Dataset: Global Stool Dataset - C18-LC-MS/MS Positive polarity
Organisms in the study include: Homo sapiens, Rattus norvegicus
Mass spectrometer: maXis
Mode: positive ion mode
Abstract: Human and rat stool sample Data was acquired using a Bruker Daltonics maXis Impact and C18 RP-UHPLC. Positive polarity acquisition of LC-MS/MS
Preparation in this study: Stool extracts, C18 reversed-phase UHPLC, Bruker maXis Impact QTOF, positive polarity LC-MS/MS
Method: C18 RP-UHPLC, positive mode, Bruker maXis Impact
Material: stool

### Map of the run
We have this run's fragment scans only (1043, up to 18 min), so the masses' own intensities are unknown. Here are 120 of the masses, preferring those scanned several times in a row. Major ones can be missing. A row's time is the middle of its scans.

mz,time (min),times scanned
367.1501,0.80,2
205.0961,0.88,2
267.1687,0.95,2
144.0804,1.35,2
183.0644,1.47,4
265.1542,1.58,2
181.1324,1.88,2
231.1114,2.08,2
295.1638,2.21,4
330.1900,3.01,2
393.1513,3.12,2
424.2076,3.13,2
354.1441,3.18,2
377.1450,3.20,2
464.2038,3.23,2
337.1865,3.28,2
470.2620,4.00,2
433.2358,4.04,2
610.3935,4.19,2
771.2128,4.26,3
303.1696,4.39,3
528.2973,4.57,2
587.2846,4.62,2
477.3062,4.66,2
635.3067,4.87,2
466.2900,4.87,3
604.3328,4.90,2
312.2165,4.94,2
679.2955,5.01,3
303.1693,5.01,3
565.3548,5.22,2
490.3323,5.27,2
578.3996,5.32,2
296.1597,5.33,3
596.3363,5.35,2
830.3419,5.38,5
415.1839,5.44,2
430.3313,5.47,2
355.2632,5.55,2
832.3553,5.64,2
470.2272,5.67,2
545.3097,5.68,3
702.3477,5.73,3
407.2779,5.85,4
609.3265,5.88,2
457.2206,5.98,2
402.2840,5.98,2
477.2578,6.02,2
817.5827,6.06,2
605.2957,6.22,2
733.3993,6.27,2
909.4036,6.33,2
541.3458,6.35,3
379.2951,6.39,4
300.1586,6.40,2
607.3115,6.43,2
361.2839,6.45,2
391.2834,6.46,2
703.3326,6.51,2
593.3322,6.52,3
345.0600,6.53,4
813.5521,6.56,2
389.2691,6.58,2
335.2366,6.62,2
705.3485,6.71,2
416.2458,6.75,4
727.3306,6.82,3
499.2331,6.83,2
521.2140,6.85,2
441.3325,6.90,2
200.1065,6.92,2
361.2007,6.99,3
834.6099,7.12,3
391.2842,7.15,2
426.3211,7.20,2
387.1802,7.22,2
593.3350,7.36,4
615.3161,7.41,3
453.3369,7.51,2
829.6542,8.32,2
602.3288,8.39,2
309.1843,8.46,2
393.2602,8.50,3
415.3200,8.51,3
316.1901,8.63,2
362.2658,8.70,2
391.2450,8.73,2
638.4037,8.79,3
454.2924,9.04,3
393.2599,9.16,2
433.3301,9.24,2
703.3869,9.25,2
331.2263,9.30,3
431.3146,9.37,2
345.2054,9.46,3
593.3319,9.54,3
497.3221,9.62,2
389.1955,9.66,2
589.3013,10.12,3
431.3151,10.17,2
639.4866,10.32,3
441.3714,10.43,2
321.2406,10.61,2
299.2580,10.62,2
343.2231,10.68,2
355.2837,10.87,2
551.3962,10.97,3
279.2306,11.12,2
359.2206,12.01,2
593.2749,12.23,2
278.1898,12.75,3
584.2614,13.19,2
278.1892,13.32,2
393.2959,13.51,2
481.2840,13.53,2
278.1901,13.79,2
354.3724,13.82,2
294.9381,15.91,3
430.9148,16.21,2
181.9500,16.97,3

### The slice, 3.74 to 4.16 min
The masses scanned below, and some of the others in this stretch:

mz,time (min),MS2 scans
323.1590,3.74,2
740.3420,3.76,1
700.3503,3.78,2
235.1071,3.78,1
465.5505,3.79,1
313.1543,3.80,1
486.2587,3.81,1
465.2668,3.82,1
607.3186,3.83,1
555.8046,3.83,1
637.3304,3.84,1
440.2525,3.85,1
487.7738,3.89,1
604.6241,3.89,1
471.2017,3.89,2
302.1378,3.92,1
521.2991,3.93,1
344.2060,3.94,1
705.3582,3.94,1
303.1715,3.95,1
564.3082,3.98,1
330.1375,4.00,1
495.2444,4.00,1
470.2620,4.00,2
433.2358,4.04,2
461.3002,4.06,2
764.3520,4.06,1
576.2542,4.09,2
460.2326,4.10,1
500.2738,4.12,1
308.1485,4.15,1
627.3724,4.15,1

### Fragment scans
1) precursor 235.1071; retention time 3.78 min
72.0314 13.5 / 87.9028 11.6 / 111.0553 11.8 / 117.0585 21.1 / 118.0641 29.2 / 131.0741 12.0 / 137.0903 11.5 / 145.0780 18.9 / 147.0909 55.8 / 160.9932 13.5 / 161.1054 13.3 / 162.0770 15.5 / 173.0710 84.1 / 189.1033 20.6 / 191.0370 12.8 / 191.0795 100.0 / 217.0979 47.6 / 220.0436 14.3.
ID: Peaks explained: 191.0795 C10H11N2O2+, 173.0710 C10H9N2O+, 147.0909 C9H11N2+, 118.0641 C8H8N+. Ion C12H15N2O3+, likely [M+H]+ of C12H14N2O3; structure open.
Ranked candidates for C12H14N2O3 [M+H]+:
  4-(2-hydroxyethyl)-6,7-dimethyl-1H-quinoxaline-2,3-dione, Cc1cc2[nH]c(=O)c(=O)n(CCO)c2cc1C (0.45)
  RH-1, CC1=C(N2CC2)C(=O)C(CO)=C(N2CC2)C1=O (0.16)
  not listed (0.39)

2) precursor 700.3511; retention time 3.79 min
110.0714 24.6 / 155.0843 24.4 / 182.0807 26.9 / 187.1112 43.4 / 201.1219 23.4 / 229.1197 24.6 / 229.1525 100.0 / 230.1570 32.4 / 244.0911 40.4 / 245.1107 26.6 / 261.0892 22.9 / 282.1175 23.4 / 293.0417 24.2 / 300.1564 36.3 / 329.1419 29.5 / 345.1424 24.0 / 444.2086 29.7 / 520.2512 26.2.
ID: Fragments with one fitting formula: 155.0843 C12H11+. No formula scored well. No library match.

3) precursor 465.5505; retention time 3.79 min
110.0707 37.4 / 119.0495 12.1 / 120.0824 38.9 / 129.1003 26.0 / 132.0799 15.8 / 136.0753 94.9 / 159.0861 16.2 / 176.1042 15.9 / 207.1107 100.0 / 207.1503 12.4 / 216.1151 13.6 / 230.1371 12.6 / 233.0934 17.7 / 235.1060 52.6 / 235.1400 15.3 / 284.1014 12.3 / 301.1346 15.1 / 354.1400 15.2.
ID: Fragments with one fitting formula: 132.0799 C9H10N+. No formula scored well. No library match.

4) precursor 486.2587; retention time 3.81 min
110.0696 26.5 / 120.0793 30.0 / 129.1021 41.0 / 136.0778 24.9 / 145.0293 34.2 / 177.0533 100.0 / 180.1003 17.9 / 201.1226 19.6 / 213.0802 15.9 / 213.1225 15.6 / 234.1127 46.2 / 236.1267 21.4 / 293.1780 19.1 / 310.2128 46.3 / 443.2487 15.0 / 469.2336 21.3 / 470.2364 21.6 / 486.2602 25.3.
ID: Ion C26H36N3O6+, likely [M+H]+ of C26H35N3O6; structure open.

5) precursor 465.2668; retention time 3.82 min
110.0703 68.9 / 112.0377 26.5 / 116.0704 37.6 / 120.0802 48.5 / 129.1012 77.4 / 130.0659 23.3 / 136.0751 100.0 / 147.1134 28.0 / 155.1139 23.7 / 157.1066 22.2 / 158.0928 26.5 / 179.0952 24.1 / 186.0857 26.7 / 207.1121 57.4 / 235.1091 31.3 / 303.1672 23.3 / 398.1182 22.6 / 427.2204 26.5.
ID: Fragments with one fitting formula: 120.0802 C8H10N+, 116.0704 C5H10NO2+, 110.0703 C5H8N3+. Commonly read as 120.0802 (phenylalanine immonium), 110.0703 (histidine immonium), though other structures fit. No formula scored well. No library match.

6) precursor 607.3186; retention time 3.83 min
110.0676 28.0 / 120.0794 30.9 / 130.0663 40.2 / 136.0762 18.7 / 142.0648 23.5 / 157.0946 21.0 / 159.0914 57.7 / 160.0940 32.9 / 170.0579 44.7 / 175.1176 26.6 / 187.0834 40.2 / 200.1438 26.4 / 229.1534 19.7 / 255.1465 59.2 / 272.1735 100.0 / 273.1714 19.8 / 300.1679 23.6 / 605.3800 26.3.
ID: Fragments with one fitting formula: 142.0648 C10H8N+, 136.0762 C8H10NO+. Commonly read as 136.0762 (tyrosine immonium), though other structures fit. No formula scored well. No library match.

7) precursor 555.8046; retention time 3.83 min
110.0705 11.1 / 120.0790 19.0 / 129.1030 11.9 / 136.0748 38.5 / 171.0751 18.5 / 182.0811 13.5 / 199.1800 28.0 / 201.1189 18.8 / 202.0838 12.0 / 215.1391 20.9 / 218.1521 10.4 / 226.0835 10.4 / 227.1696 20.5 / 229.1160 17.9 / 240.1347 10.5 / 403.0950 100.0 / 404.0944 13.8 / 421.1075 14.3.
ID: No formula scored well. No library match.

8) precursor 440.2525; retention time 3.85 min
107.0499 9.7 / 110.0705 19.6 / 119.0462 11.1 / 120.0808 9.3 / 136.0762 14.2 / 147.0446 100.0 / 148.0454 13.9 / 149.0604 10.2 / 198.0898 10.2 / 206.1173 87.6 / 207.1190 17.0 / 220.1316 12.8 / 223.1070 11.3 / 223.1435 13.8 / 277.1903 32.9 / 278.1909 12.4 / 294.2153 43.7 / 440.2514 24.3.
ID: Peaks explained: 294.2153 C16H28N3O2+, 206.1173 C12H16NO2+, 147.0446 C9H7O2+. Ion C25H34N3O4+, likely [M+H]+ of C25H33N3O4; structure open.
Ranked candidates for C25H33N3O4 [M+H]+:
  O=C(C=Cc1ccc(O)cc1)NCCCCNCCCNC(=O)CCc1ccc(O)cc1 (in silico) (0.21)
  not listed (0.79)

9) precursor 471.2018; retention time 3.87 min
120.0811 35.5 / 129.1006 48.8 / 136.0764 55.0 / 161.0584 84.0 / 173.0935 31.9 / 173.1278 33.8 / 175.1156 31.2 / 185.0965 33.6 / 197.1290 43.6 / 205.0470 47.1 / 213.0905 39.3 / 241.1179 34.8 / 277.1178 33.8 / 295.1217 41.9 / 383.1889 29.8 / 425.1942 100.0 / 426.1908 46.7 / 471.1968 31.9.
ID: Losses from the precursor: CH2O2 to 425.1942. Fragments with one fitting formula: 120.0811 C8H10N+. Commonly read as 120.0811 (phenylalanine immonium), though other structures fit. No formula scored well. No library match.

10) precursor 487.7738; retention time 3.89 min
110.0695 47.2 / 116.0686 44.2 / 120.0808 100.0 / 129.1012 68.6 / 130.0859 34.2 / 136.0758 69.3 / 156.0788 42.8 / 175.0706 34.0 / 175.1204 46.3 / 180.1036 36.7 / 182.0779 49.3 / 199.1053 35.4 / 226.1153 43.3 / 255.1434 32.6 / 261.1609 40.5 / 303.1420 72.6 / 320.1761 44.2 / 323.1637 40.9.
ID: Fragments with one fitting formula: 136.0758 C8H10NO+, 120.0808 C8H10N+. Commonly read as 136.0758 (tyrosine immonium), 120.0808 (phenylalanine immonium), though other structures fit. No formula scored well. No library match.

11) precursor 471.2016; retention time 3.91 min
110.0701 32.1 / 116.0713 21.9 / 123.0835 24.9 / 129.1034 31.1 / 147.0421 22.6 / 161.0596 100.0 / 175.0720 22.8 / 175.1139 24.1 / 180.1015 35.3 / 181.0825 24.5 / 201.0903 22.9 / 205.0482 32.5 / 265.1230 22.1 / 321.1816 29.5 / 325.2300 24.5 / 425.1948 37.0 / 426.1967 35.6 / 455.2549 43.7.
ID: Losses from the precursor: CH2O2 to 425.1948. Fragments with one fitting formula: 116.0713 C5H10NO2+. No formula scored well. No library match.

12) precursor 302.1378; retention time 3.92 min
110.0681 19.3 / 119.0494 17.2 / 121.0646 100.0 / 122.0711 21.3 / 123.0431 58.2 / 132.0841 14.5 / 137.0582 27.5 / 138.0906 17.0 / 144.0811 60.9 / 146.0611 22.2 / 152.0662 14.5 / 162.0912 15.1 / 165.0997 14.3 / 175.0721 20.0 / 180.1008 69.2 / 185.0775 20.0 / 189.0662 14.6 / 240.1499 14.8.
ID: Ion C17H20NO4+, likely [M+H]+ of C17H19NO4; structure open.

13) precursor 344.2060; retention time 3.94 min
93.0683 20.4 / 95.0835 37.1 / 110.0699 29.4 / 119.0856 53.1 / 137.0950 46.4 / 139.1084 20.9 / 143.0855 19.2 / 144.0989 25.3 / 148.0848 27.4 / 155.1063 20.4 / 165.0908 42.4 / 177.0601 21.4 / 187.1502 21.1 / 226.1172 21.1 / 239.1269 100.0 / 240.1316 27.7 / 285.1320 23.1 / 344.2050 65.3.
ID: Losses from the precursor: C3H9N to 285.1320. Fragments with one fitting formula: 143.0855 C11H11+, 119.0856 C9H11+. No formula scored well. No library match.

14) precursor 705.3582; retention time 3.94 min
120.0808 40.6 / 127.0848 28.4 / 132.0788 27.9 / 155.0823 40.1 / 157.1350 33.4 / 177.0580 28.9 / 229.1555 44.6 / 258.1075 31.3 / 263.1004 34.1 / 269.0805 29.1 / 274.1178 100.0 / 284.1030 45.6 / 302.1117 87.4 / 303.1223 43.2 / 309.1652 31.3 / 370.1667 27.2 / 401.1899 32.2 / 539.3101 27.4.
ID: Fragments with one fitting formula: 120.0808 C8H10N+. Commonly read as 120.0808 (phenylalanine immonium), though other structures fit. No formula scored well. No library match.

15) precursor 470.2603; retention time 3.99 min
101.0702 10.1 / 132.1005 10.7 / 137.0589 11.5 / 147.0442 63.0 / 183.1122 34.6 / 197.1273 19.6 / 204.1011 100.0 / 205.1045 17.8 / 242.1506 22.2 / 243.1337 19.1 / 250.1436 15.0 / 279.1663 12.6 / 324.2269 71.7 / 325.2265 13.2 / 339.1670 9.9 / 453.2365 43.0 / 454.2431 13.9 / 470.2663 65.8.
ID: Fragments with one fitting formula: 101.0702 C4H9N2O+. Formula candidates: C24H37N3NaO5+, score 0.15. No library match.

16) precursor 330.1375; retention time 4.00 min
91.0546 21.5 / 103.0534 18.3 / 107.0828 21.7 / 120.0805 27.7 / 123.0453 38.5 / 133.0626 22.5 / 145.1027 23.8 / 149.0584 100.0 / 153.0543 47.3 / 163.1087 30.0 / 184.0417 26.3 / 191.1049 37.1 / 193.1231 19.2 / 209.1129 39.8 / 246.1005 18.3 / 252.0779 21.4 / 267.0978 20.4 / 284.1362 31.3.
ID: Fragments with one fitting formula: 120.0805 C8H10N+, 103.0534 C8H7+, 91.0546 C7H7+. Commonly read as 120.0805 (phenylalanine immonium), 91.0546 (benzyl or tropylium), though other structures fit. No formula scored well. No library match.

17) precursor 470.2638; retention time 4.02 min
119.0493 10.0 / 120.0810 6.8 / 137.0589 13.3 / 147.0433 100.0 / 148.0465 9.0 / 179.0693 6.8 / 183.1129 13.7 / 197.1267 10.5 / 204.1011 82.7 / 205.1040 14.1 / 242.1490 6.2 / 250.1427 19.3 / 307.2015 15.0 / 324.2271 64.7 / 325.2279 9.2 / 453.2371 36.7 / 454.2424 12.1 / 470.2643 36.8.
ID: Ion C26H36N3O5+, likely [M+H]+ of C26H35N3O5; structure open.

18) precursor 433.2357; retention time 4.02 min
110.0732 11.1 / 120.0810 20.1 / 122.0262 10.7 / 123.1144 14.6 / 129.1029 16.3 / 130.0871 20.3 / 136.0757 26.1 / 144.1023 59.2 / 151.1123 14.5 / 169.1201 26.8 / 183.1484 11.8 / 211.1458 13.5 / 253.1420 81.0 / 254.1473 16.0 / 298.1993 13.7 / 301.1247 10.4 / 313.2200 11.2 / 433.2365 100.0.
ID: Ion formula probably C20H37N2O6S+. A better scan would help confirm this.

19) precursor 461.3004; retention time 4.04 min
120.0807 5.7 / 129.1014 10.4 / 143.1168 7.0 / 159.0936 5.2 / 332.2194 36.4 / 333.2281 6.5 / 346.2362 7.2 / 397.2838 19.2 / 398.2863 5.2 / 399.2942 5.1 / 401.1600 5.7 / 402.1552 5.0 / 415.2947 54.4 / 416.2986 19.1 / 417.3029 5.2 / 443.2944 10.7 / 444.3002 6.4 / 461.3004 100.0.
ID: Losses from the precursor: CH2O2 to 415.2947, CH2O2 + H2O to 397.2838. Ion formula probably C26H41N2O5+. A better scan would help confirm this.

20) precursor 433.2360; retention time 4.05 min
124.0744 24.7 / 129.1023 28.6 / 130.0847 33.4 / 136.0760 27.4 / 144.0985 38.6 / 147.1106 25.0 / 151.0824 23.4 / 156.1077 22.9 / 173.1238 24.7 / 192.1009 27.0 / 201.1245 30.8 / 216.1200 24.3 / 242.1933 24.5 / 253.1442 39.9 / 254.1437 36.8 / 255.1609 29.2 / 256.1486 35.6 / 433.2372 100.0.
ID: Ion formula probably C20H37N2O6S+. A better scan would help confirm this.

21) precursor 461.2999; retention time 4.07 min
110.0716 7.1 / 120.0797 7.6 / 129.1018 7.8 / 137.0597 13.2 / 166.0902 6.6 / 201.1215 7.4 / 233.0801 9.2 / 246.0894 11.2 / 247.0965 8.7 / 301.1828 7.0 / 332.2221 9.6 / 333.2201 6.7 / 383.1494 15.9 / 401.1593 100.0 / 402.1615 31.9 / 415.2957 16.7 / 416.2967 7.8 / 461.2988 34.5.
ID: Ion formula probably C26H41N2O5+. A better scan would help confirm this. Much of the strong signal is not assigned to this ion.

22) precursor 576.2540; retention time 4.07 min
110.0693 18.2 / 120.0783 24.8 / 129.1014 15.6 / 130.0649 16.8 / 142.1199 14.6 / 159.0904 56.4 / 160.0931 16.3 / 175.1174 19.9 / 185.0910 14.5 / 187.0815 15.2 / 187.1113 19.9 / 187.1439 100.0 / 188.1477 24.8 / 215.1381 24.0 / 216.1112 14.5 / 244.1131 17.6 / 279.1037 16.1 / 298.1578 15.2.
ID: Fragments with one fitting formula: 159.0904 C10H11N2+, 130.0649 C9H8N+. Commonly read as 159.0904 (tryptophan immonium), 130.0649 (indole methylene), though other structures fit. No formula scored well. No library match.

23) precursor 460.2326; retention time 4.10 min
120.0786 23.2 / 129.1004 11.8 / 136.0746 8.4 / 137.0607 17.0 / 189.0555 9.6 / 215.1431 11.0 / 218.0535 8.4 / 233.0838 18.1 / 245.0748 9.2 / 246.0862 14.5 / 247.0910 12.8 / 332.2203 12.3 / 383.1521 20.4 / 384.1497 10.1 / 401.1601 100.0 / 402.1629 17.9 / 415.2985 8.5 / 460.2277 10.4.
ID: Losses from the precursor: C3H9N to 401.1601. Ion formula probably C25H34NO7+.

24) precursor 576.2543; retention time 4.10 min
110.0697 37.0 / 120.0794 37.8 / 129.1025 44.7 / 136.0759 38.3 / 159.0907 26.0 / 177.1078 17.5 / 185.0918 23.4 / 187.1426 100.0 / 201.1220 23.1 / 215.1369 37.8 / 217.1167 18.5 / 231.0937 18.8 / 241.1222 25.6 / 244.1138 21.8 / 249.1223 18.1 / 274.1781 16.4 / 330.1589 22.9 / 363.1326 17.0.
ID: Fragments with one fitting formula: 159.0907 C10H11N2+, 136.0759 C8H10NO+, 129.1025 C6H13N2O+. Commonly read as 159.0907 (tryptophan immonium), 136.0759 (tyrosine immonium), though other structures fit. No formula scored well. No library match.

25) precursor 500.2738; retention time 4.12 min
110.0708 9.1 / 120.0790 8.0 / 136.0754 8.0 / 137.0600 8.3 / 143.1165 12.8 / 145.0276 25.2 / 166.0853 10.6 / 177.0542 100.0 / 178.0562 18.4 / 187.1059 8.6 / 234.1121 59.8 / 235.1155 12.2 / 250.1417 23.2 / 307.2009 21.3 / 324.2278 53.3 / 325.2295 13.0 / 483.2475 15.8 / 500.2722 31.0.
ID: Peaks explained: 324.2278 C17H30N3O3+, 234.1121 C13H16NO3+, 177.0542 C10H9O3+. Ion C27H38N3O6+, likely [M+H]+ of C27H37N3O6; structure open.
Ranked candidates for C27H37N3O6 [M+H]+:
  COc1cc(C=CC(=O)N(CCCN)CCCCNC(=O)CCc2ccc(O)c(OC)c2)ccc1O (in silico) (0.10)
  COc1cc(C=CC(=O)NCCCNCCCCNC(=O)CCc2ccc(O)c(OC)c2)ccc1O (in silico) (0.06)
  COc1cc(C=CC(=O)N(CCCCNCCCN)C(=O)CCc2ccc(O)c(OC)c2)ccc1O (in silico) (0.03)
  not listed (0.81)

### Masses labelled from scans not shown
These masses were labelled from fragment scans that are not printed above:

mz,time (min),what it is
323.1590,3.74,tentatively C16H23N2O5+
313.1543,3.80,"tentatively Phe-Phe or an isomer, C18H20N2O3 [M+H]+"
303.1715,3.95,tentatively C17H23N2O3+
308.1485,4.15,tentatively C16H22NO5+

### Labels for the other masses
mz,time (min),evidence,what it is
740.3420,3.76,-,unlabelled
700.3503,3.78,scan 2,unlabelled
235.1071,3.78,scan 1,probably C12H14N2O3 [M+H]+
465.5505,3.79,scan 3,unlabelled
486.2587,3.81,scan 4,probably C26H35N3O6 [M+H]+
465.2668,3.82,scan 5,unlabelled
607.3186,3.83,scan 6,unlabelled
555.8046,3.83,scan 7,unlabelled
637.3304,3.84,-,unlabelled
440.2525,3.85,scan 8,probably C25H33N3O4 [M+H]+
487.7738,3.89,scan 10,unlabelled
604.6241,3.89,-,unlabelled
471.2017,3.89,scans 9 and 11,unlabelled
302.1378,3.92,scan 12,probably C17H19NO4 [M+H]+
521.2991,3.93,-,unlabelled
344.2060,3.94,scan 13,unlabelled
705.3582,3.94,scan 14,unlabelled
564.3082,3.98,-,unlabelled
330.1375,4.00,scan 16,unlabelled
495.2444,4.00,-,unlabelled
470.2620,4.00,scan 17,probably C26H35N3O5 [M+H]+
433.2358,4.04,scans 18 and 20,tentatively C20H37N2O6S+
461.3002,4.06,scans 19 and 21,tentatively C26H41N2O5+
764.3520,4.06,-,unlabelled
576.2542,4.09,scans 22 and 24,unlabelled
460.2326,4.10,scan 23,tentatively C25H34NO7+
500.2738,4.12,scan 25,probably C27H37N3O6 [M+H]+
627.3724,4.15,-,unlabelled